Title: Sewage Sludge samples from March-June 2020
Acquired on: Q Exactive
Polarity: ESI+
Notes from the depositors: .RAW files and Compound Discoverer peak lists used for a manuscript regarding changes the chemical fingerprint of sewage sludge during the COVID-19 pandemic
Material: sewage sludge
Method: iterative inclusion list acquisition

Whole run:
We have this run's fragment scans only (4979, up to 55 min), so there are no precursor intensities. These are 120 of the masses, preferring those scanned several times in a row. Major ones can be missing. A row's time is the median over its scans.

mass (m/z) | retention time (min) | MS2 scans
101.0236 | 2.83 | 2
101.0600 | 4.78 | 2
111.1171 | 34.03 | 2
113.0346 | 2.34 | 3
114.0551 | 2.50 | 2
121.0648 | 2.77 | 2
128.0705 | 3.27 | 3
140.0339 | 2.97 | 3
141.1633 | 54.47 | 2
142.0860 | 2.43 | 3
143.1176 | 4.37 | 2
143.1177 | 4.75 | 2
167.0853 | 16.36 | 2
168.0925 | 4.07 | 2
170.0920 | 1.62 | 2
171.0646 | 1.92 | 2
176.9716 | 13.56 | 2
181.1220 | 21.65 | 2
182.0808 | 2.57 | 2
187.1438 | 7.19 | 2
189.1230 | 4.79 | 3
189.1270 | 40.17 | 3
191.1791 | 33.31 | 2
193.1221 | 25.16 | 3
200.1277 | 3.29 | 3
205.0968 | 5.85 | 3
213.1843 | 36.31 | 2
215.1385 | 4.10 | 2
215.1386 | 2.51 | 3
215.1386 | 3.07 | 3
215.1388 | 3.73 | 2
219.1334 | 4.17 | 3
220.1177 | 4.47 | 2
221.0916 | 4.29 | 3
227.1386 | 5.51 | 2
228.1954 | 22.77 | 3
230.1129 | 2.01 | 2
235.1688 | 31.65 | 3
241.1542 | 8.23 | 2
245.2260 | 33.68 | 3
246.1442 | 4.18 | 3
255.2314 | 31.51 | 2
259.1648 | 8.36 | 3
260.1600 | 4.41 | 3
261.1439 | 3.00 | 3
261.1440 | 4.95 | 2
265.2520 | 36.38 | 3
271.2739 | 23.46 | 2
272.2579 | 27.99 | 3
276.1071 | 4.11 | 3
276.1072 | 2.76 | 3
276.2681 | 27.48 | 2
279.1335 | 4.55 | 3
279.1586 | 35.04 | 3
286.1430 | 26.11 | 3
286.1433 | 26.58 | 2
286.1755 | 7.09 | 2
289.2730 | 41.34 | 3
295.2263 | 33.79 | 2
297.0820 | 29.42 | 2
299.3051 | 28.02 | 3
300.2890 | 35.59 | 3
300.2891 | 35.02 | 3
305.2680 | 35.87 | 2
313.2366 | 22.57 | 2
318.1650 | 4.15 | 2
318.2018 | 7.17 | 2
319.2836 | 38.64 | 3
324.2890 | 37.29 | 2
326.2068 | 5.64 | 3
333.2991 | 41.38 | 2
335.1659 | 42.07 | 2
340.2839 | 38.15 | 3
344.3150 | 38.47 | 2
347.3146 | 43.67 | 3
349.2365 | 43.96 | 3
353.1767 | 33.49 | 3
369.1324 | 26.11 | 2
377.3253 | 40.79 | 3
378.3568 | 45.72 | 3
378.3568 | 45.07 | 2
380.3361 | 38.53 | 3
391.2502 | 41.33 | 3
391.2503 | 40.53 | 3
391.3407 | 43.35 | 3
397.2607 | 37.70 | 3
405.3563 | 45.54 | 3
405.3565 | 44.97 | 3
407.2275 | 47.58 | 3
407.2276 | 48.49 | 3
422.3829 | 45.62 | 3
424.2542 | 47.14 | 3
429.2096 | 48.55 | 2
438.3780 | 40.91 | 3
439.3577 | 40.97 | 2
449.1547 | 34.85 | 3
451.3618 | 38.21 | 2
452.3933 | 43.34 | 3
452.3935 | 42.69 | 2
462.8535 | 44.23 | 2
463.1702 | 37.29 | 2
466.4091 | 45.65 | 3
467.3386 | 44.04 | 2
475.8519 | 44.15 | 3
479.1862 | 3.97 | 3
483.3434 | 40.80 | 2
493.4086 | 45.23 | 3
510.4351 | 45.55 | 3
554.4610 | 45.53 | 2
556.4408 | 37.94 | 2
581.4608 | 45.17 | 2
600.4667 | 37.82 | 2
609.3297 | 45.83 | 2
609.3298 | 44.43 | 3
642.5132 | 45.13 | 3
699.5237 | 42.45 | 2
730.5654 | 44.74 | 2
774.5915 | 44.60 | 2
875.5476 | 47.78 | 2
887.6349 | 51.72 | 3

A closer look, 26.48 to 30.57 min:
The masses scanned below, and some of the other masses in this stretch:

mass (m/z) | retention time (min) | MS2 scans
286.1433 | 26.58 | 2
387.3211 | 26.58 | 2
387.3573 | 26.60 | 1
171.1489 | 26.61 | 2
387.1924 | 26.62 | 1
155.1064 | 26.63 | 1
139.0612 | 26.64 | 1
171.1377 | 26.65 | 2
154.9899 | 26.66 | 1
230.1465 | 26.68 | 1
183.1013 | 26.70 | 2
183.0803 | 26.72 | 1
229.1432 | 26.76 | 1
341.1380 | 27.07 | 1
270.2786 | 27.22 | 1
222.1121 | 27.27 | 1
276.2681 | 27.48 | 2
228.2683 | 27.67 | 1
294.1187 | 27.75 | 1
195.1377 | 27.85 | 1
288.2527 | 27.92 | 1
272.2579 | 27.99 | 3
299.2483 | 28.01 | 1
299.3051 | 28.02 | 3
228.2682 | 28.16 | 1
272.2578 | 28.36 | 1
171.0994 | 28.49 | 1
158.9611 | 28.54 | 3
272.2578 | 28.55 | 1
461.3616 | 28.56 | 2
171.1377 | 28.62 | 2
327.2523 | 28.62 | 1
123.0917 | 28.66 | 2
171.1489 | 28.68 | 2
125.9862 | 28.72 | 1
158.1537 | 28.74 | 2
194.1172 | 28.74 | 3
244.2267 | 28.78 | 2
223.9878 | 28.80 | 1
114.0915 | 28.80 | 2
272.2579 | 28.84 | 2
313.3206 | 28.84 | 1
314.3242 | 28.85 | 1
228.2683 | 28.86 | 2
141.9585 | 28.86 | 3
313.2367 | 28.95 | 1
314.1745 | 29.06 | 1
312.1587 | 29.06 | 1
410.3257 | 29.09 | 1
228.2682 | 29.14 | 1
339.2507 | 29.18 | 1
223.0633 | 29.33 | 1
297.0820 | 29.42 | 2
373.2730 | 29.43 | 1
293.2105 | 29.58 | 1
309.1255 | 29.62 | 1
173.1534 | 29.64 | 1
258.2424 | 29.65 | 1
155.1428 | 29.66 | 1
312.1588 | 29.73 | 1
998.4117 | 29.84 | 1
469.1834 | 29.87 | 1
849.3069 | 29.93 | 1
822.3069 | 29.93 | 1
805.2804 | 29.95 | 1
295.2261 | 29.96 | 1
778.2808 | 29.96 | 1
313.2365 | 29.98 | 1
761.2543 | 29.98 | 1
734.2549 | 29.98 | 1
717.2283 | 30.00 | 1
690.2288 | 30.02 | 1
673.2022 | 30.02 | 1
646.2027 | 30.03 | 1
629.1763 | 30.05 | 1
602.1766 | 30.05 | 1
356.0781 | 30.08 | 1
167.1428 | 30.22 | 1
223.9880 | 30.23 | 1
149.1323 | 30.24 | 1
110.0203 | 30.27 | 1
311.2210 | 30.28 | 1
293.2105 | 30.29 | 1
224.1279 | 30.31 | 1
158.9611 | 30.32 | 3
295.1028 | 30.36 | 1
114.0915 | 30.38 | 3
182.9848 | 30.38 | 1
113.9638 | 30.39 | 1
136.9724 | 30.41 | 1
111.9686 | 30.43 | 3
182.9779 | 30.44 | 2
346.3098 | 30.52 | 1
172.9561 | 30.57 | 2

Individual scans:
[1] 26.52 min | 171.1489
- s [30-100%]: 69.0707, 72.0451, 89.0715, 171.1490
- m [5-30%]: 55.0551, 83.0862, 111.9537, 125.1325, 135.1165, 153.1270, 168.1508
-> [M+H]+ of C9H18N2O; best candidate, uncertain: 3-Cyclohexyl-1,1-dimethylurea, CN(C)C(=O)NC1CCCCC1. Estimated probability 0.61.
Possible structures for C9H18N2O [M+H]+ (probability): 3-Cyclohexyl-1,1-dimethylurea, CN(C)C(=O)NC1CCCCC1: 61%; something else: 39%
Fragment ions: 55.0551 C4H7+; 69.0707 C5H9+; 72.0451 C3H6NO+ (C6H13N lost); 83.0862 C6H11+ (C3H8N2O lost); 89.0715 C3H9N2O+ (C6H10 lost); 171.1490 C9H19N2O+ precursor

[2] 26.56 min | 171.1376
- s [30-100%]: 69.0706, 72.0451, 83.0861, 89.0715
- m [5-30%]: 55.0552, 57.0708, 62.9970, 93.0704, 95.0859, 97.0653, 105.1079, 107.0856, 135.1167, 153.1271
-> Likely formula C10H18O2 ([M+H]+, ion C10H19O2+). Estimated probability 0.98.
Possible structures for C10H18O2 [M+H]+ (probability): 3-hexenyl butyrate, CCC=CCCOC(=O)CCC: 24%; delta-Decalactone, CCCCCC1CCCC(=O)O1: 10%; Citronellic acid, CC(C)=CCCC(C)CC(=O)O: 6%; 3Z-Hexenyl isobutyrate, CCC=CCCOC(=O)C(C)C: 4%; something else: 56%
Fragment ions: 55.0552 C4H7+; 57.0708 C4H9+; 69.0706 C5H9+; 83.0861 C6H11+ (C4H8O2 lost); 93.0704 C7H9+; 95.0859 C7H11+ (C3H8O2 lost); 97.0653 C6H9O+ (C4H10O lost); 107.0856 C8H11+; 135.1167 C10H15+ (2 H2O lost); 153.1271 C10H17O+ (H2O lost)

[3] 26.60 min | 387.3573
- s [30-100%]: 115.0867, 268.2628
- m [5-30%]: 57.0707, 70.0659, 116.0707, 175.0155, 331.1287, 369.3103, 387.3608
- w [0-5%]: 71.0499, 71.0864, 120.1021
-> Tentative composition C22H47N2O3+. This scan alone may not settle the call.

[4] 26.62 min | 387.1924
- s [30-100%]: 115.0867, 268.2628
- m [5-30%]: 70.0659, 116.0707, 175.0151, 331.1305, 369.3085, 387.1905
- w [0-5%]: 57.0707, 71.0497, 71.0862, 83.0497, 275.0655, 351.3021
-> Precursor loses C4H8 to 331.1305. By mass alone: 116.0707 C5H10NO2+, 115.0867 C5H11N2O+.

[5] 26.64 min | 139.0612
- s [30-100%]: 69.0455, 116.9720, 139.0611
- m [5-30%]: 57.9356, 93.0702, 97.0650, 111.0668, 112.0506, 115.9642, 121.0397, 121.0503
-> Precursor loses CO to 111.0668. By mass alone: 121.0503 C4H9O4+, 112.0506 C4H6N3O+, 111.0668 C4H7N4+, 97.0650 C6H9O+, 93.0702 C7H9+.

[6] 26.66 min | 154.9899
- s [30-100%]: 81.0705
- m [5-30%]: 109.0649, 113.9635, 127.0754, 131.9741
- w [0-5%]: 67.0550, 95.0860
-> Reads as inorganic or metal-containing ion. This scan alone may not settle the call. Estimated probability 0.78.

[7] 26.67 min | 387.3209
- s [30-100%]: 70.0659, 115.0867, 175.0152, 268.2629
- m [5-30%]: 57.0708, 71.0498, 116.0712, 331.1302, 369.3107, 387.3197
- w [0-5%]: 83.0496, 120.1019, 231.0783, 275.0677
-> Likely formula C21H42N2O4 ([M+H]+, ion C21H43N2O4+).

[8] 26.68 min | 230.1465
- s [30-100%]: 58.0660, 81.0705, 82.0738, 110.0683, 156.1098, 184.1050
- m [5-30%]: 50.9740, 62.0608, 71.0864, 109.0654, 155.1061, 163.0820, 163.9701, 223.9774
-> Composition C12H21O4+; not identified further. The selected precursor is its M+1 isotope peak.

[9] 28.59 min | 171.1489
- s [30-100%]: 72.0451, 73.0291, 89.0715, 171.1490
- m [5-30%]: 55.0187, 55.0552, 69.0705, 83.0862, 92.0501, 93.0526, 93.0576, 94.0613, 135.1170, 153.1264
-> Likely formula C9H18N2O ([M+H]+, ion C9H19N2O+). Estimated probability 0.82.
Possible structures for C9H18N2O [M+H]+ (probability): 3-Cyclohexyl-1,1-dimethylurea, CN(C)C(=O)NC1CCCCC1: 11%; something else: 89%
Fragment ions: 55.0187 C3H3O+; 55.0552 C4H7+; 69.0705 C5H9+; 72.0451 C3H6NO+ (C6H13N lost); 83.0862 C6H11+ (C3H8N2O lost); 89.0715 C3H9N2O+ (C6H10 lost); 92.0501 C6H6N+; 93.0576 C6H7N+•; 171.1490 C9H19N2O+ precursor

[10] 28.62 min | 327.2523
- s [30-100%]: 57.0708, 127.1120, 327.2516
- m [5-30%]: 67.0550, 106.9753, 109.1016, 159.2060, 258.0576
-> Tentative composition C19H35O4+.
Fragment ions: 57.0708 C4H9+; 67.0550 C5H7+; 109.1016 C8H13+; 127.1120 C8H15O+; 327.2516 C19H35O4+ precursor

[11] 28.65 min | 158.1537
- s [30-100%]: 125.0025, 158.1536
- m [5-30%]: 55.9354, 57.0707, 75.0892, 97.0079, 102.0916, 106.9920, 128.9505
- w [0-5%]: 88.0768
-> Likely formula C9H19NO ([M+H]+, ion C9H20NO+).

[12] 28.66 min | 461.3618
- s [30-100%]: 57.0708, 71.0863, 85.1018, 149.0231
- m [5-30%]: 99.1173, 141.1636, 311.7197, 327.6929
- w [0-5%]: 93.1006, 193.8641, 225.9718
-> Tentatively CC(C)CCCCCCCCOC(=O)c1ccccc1C(=O)OCCCCCCCC(C)C or a related isomer (C29H48O4, [M+H]+). Estimated probability 0.51. Class: Benzene and substituted derivatives.
Possible structures for C29H48O4 [M+H]+ (probability): CC(C)CCCCCCCCOC(=O)c1ccccc1C(=O)OCCCCCCCC(C)C: 16%; 1-O-decyl 2-O-undecyl benzene-1,2-dicarboxylate, CCCCCCCCCCCOC(=O)c1ccccc1C(=O)OCCCCCCCCCC: 8%; CC(C)CCCCCCCCCCOC(=O)c1ccccc1C(=O)OCCCCCC(C)C: 5%; 1-O-decyl 2-O-(9-methyldecyl) benzene-1,2-dicarboxylate, CCCCCCCCCCOC(=O)c1ccccc1C(=O)OCCCCCCCCC(C)C: 4%; 2-O-(8-methylnonyl) 1-O-undecyl benzene-1,2-dicarboxylate, CCCCCCCCCCCOC(=O)c1ccccc1C(=O)OCCCCCCCC(C)C: 3%; something else: 64%
Fragment ions: 57.0708 C4H9+; 71.0863 C5H11+; 85.1018 C6H13+; 99.1173 C7H15+; 141.1636 C10H21+; 149.0231 C8H5O3+

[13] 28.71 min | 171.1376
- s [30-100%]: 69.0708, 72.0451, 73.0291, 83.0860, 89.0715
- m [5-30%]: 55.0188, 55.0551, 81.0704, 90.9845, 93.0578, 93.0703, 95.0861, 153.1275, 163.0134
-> Likely the lipid FA 10:1 (C10H18O2, [M+H]+). Estimated probability 0.83.
Fragment ions: 55.0188 C3H3O+; 55.0551 C4H7+; 69.0708 C5H9+; 73.0291 C3H5O2+ (C7H14 lost); 81.0704 C6H9+ (C4H10O2 lost); 83.0860 C6H11+ (C4H8O2 lost); 93.0703 C7H9+; 95.0861 C7H11+ (C3H8O2 lost); 153.1275 C10H17O+ (H2O lost)

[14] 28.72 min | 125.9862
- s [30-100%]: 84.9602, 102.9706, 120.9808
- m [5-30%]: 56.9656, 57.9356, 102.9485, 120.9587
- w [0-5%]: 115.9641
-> Reads as inorganic or metal-containing ion. Estimated probability 0.80.

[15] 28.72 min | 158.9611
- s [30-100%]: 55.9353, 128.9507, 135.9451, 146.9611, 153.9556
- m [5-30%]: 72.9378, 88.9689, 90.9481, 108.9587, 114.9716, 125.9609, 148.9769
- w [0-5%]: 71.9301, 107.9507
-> Reads as inorganic or metal-containing ion. Estimated probability 0.80.

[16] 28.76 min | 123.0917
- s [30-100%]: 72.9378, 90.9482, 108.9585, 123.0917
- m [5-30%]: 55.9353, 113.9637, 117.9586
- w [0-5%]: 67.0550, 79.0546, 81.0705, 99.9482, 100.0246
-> Tentative composition C7H11N2+. This spectrum alone may not be enough to confirm it. Much of the strong signal is not assigned to this ion.

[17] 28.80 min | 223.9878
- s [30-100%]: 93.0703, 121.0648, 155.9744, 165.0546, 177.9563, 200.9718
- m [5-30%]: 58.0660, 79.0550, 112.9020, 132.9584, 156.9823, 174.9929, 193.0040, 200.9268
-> Reads as inorganic or metal-containing ion. This scan alone may not settle the call. Estimated probability 0.78.

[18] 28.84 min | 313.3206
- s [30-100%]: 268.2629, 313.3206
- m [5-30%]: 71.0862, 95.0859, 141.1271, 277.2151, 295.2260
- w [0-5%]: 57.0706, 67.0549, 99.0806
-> Composition C19H41N2O+; not identified further.

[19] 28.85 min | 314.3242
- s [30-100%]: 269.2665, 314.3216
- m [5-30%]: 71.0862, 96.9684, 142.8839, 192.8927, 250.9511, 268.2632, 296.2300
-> Composition C19H41N2O+; not identified further. The selected precursor is its M+1 isotope peak.

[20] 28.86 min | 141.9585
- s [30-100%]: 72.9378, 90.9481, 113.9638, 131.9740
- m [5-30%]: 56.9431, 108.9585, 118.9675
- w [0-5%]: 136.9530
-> Reads as inorganic or metal-containing ion. Estimated probability 0.80.

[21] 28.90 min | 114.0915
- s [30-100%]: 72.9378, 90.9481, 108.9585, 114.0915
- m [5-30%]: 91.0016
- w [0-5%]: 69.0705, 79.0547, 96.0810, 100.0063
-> Tentative composition C6H12NO+. Much of the strong signal is not assigned to this ion.

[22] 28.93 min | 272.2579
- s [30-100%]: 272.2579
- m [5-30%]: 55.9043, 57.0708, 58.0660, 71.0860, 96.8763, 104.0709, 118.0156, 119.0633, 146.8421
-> [M+H]+ of C16H33NO2; probably 2-(Dodecyldimethylammonio)acetate, CCCCCCCCCCCC[N+](C)(C)CC(=O)[O-] or a near isomer. Estimated probability 0.80. Class: Carboxylic acids and derivatives.
Fragment ions: 57.0708 C4H9+; 58.0660 C3H8N+; 71.0860 C5H11+; 104.0709 C4H10NO2+; 272.2579 C16H34NO2+ precursor

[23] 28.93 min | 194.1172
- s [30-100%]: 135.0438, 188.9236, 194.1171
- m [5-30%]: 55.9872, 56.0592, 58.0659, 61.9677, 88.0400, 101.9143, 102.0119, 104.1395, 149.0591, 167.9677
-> Composition C11H16NO2+; not identified further. This scan alone may not settle the call.

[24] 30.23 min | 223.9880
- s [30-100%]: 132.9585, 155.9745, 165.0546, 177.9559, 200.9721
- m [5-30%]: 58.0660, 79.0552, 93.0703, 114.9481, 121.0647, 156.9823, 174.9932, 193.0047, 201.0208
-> Reads as inorganic or metal-containing ion. Estimated probability 0.80.

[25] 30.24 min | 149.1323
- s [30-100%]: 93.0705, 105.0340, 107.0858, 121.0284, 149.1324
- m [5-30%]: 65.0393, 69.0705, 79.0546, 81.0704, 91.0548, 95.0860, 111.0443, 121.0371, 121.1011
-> Composition C11H17+; not identified further. Estimated probability 1.00.
Fragment ions: 65.0393 C5H5+ (C6H12 lost); 69.0705 C5H9+ (C6H8 lost); 79.0546 C6H7+ (C5H10 lost); 81.0704 C6H9+ (C5H8 lost); 91.0548 C7H7+ (C4H10 lost); 93.0705 C7H9+ (C4H8 lost); 95.0860 C7H11+ (C4H6 lost); 107.0858 C8H11+ (C3H6 lost); 121.1011 C9H13+ (C2H4 lost); 149.1324 C11H17+ precursor

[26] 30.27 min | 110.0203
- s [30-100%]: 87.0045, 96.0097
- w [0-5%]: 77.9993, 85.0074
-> Reads as inorganic or metal-containing ion. Estimated probability 0.92.

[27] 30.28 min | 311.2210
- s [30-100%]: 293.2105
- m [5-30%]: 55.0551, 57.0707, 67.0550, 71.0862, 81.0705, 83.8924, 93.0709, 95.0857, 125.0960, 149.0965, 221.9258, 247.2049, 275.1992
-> Composition C18H31O4+; not identified further.

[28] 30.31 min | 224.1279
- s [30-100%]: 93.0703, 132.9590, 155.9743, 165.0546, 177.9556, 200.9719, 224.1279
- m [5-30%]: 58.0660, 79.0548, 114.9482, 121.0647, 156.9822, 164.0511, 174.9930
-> Tentative composition C12H18NO3+. Much of the strong signal is not assigned to this ion.

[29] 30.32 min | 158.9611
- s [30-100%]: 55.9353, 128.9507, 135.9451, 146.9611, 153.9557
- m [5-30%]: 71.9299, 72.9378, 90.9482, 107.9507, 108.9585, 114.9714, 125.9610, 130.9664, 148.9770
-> Reads as inorganic or metal-containing ion. Estimated probability 0.80.

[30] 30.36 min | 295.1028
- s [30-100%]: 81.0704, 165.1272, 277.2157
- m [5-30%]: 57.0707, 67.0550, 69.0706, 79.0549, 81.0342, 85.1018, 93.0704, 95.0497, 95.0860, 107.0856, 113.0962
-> By mass alone: 95.0860 C7H11+, 95.0497 C6H7O+, 93.0704 C7H9+, 85.1018 C6H13+, 81.0704 C6H9+.

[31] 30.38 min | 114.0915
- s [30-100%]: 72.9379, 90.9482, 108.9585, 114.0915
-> Tentative composition C6H12NO+. Much of the strong signal is not assigned to this ion.

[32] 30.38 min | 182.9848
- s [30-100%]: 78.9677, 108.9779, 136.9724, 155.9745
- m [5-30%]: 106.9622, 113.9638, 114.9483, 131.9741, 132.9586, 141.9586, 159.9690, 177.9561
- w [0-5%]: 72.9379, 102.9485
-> Reads as inorganic or metal-containing ion. Estimated probability 0.80.

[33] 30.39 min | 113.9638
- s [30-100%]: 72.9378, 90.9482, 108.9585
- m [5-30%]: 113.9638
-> Probably not a sample metabolite as such: iron adduct ion, FeC2H4NO+. Estimated probability 0.97.

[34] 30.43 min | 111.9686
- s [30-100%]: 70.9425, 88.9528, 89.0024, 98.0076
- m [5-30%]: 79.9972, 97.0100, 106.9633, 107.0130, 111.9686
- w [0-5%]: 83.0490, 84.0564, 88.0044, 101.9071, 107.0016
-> Reads as inorganic or metal-containing ion. This scan alone may not settle the call. Estimated probability 0.69.

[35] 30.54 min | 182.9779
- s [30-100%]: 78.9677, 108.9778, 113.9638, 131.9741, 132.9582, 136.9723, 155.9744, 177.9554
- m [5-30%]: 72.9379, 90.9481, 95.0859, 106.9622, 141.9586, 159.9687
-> Likely formula C4H6O4S2 ([M+H]+, ion C4H7O4S2+).

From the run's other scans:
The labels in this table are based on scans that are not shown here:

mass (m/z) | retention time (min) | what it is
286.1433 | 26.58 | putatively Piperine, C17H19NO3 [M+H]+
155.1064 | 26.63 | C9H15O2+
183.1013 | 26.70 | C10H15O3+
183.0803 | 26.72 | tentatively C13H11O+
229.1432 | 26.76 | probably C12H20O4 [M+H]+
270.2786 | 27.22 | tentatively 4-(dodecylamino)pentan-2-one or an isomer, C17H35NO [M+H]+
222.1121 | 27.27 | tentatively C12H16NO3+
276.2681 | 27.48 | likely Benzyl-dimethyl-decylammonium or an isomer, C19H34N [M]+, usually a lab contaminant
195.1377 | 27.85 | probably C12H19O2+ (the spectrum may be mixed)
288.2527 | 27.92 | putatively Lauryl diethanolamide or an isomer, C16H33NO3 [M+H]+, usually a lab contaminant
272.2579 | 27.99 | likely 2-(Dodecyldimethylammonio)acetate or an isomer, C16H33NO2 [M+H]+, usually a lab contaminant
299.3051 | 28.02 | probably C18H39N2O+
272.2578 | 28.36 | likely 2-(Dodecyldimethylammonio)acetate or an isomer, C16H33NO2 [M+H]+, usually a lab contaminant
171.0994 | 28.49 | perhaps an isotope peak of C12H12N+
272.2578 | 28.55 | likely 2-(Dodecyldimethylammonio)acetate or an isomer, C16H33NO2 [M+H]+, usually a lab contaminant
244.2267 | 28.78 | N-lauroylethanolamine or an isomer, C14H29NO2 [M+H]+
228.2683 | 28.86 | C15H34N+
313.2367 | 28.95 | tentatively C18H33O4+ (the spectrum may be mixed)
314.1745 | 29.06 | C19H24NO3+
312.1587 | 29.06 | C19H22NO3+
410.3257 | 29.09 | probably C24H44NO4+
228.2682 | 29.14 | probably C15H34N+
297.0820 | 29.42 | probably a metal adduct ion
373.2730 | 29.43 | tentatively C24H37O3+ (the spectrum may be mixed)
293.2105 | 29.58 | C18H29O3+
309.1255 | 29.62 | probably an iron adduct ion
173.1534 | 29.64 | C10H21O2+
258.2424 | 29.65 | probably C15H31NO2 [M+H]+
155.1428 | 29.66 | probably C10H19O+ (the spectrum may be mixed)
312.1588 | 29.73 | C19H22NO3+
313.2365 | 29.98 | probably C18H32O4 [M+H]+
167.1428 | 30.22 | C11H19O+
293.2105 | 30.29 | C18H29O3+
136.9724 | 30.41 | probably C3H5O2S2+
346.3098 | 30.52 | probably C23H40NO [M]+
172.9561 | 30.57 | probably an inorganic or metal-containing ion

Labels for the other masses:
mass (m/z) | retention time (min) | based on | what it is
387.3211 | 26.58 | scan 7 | probably C21H42N2O4 [M+H]+
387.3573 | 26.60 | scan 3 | tentatively C22H47N2O3+
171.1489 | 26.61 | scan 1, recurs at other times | tentatively 3-Cyclohexyl-1,1-dimethylurea, C9H18N2O [M+H]+ (perhaps background, or a peak's tail)
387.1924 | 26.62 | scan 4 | not assigned
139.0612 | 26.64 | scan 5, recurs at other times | not assigned (perhaps background, or a peak's tail)
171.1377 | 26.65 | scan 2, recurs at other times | probably C10H18O2 [M+H]+ (perhaps background, or a peak's tail)
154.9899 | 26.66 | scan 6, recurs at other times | probably an inorganic or metal-containing ion (perhaps background, or a peak's tail)
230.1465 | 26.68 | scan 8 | perhaps an isotope peak of C12H21O4+
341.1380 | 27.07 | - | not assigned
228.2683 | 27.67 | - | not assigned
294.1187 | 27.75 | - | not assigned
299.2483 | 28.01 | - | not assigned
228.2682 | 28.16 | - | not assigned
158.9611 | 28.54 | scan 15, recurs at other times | probably an inorganic or metal-containing ion (perhaps background, or a peak's tail)
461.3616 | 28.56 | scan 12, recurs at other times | tentatively CC(C)CCCCCCCCOC(=O)c1ccccc1C(=O)OCCCCCCCC(C)C or an isomer, C29H48O4 [M+H]+, usually a lab contaminant (perhaps background, or a peak's tail)
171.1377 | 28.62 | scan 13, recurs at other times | likely FA 10:1, C10H18O2 [M+H]+ (perhaps background, or a peak's tail)
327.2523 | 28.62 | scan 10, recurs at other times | tentatively C19H35O4+ (perhaps background, or a peak's tail)
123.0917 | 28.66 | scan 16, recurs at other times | tentatively C7H11N2+ (the spectrum may be mixed) (perhaps background, or a peak's tail)
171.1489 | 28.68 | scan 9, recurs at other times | probably C9H18N2O [M+H]+ (perhaps background, or a peak's tail)
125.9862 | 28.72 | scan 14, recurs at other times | probably an inorganic or metal-containing ion (perhaps background, or a peak's tail)
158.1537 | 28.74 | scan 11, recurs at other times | probably C9H19NO [M+H]+ (perhaps background, or a peak's tail)
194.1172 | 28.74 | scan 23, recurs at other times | probably C11H16NO2+ (perhaps background, or a peak's tail)
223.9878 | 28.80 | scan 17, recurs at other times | probably an inorganic or metal-containing ion (perhaps background, or a peak's tail)
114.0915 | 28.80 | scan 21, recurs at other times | tentatively C6H12NO+ (the spectrum may be mixed) (perhaps background, or a peak's tail)
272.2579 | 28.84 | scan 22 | likely 2-(Dodecyldimethylammonio)acetate or an isomer, C16H33NO2 [M+H]+, usually a lab contaminant
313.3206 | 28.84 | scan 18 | probably C19H41N2O+
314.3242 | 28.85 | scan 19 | perhaps an isotope peak of C19H41N2O+
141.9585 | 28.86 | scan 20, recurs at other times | probably an inorganic or metal-containing ion (perhaps background, or a peak's tail)
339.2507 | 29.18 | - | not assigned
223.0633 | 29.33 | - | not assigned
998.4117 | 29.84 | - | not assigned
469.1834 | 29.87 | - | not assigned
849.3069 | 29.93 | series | probably an ethoxylated polymer, one of a series 44.026 Da apart in neutral mass
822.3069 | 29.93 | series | probably an ethoxylated polymer, one of a series 44.026 Da apart in neutral mass
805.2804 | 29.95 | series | probably an ethoxylated polymer, one of a series 44.026 Da apart in neutral mass
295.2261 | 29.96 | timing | probably [M+H-H2O]+ of the molecule that gives 313.2365 (C18H32O4)
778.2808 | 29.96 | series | probably an ethoxylated polymer, one of a series 44.026 Da apart in neutral mass
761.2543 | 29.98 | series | probably an ethoxylated polymer, one of a series 44.026 Da apart in neutral mass
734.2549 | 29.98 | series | probably an ethoxylated polymer, one of a series 44.026 Da apart in neutral mass
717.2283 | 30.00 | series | probably an ethoxylated polymer, one of a series 44.026 Da apart in neutral mass
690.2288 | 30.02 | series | probably an ethoxylated polymer, one of a series 44.026 Da apart in neutral mass
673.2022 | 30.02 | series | probably an ethoxylated polymer, one of a series 44.026 Da apart in neutral mass
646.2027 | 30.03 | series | probably an ethoxylated polymer, one of a series 44.026 Da apart in neutral mass
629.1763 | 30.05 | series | probably an ethoxylated polymer, one of a series 44.026 Da apart in neutral mass
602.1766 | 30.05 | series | probably an ethoxylated polymer, one of a series 44.026 Da apart in neutral mass
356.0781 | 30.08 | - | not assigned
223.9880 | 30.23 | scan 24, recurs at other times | probably an inorganic or metal-containing ion (perhaps background, or a peak's tail)
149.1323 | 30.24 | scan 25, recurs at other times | C11H17+ (perhaps background, or a peak's tail)
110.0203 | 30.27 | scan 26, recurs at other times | probably an inorganic or metal-containing ion (perhaps background, or a peak's tail)
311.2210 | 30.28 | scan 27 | probably C18H31O4+
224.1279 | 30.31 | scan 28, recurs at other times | tentatively C12H18NO3+ (the spectrum may be mixed) (perhaps background, or a peak's tail)
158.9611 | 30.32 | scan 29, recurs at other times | probably an inorganic or metal-containing ion (perhaps background, or a peak's tail)
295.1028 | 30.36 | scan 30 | not assigned
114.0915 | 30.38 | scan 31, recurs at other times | tentatively C6H12NO+ (the spectrum may be mixed) (perhaps background, or a peak's tail)
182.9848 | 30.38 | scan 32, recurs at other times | probably an inorganic or metal-containing ion (perhaps background, or a peak's tail)
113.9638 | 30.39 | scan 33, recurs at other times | probably an iron adduct ion (perhaps background, or a peak's tail)
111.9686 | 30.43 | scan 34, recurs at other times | probably an inorganic or metal-containing ion (perhaps background, or a peak's tail)
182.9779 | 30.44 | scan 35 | probably C4H6O4S2 [M+H]+

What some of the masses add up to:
- At 29.98 min, 2 masses probably come from one molecule, C18H32O4: 313.2365 [M+H]+ and 295.2261 [M+H-H2O]+.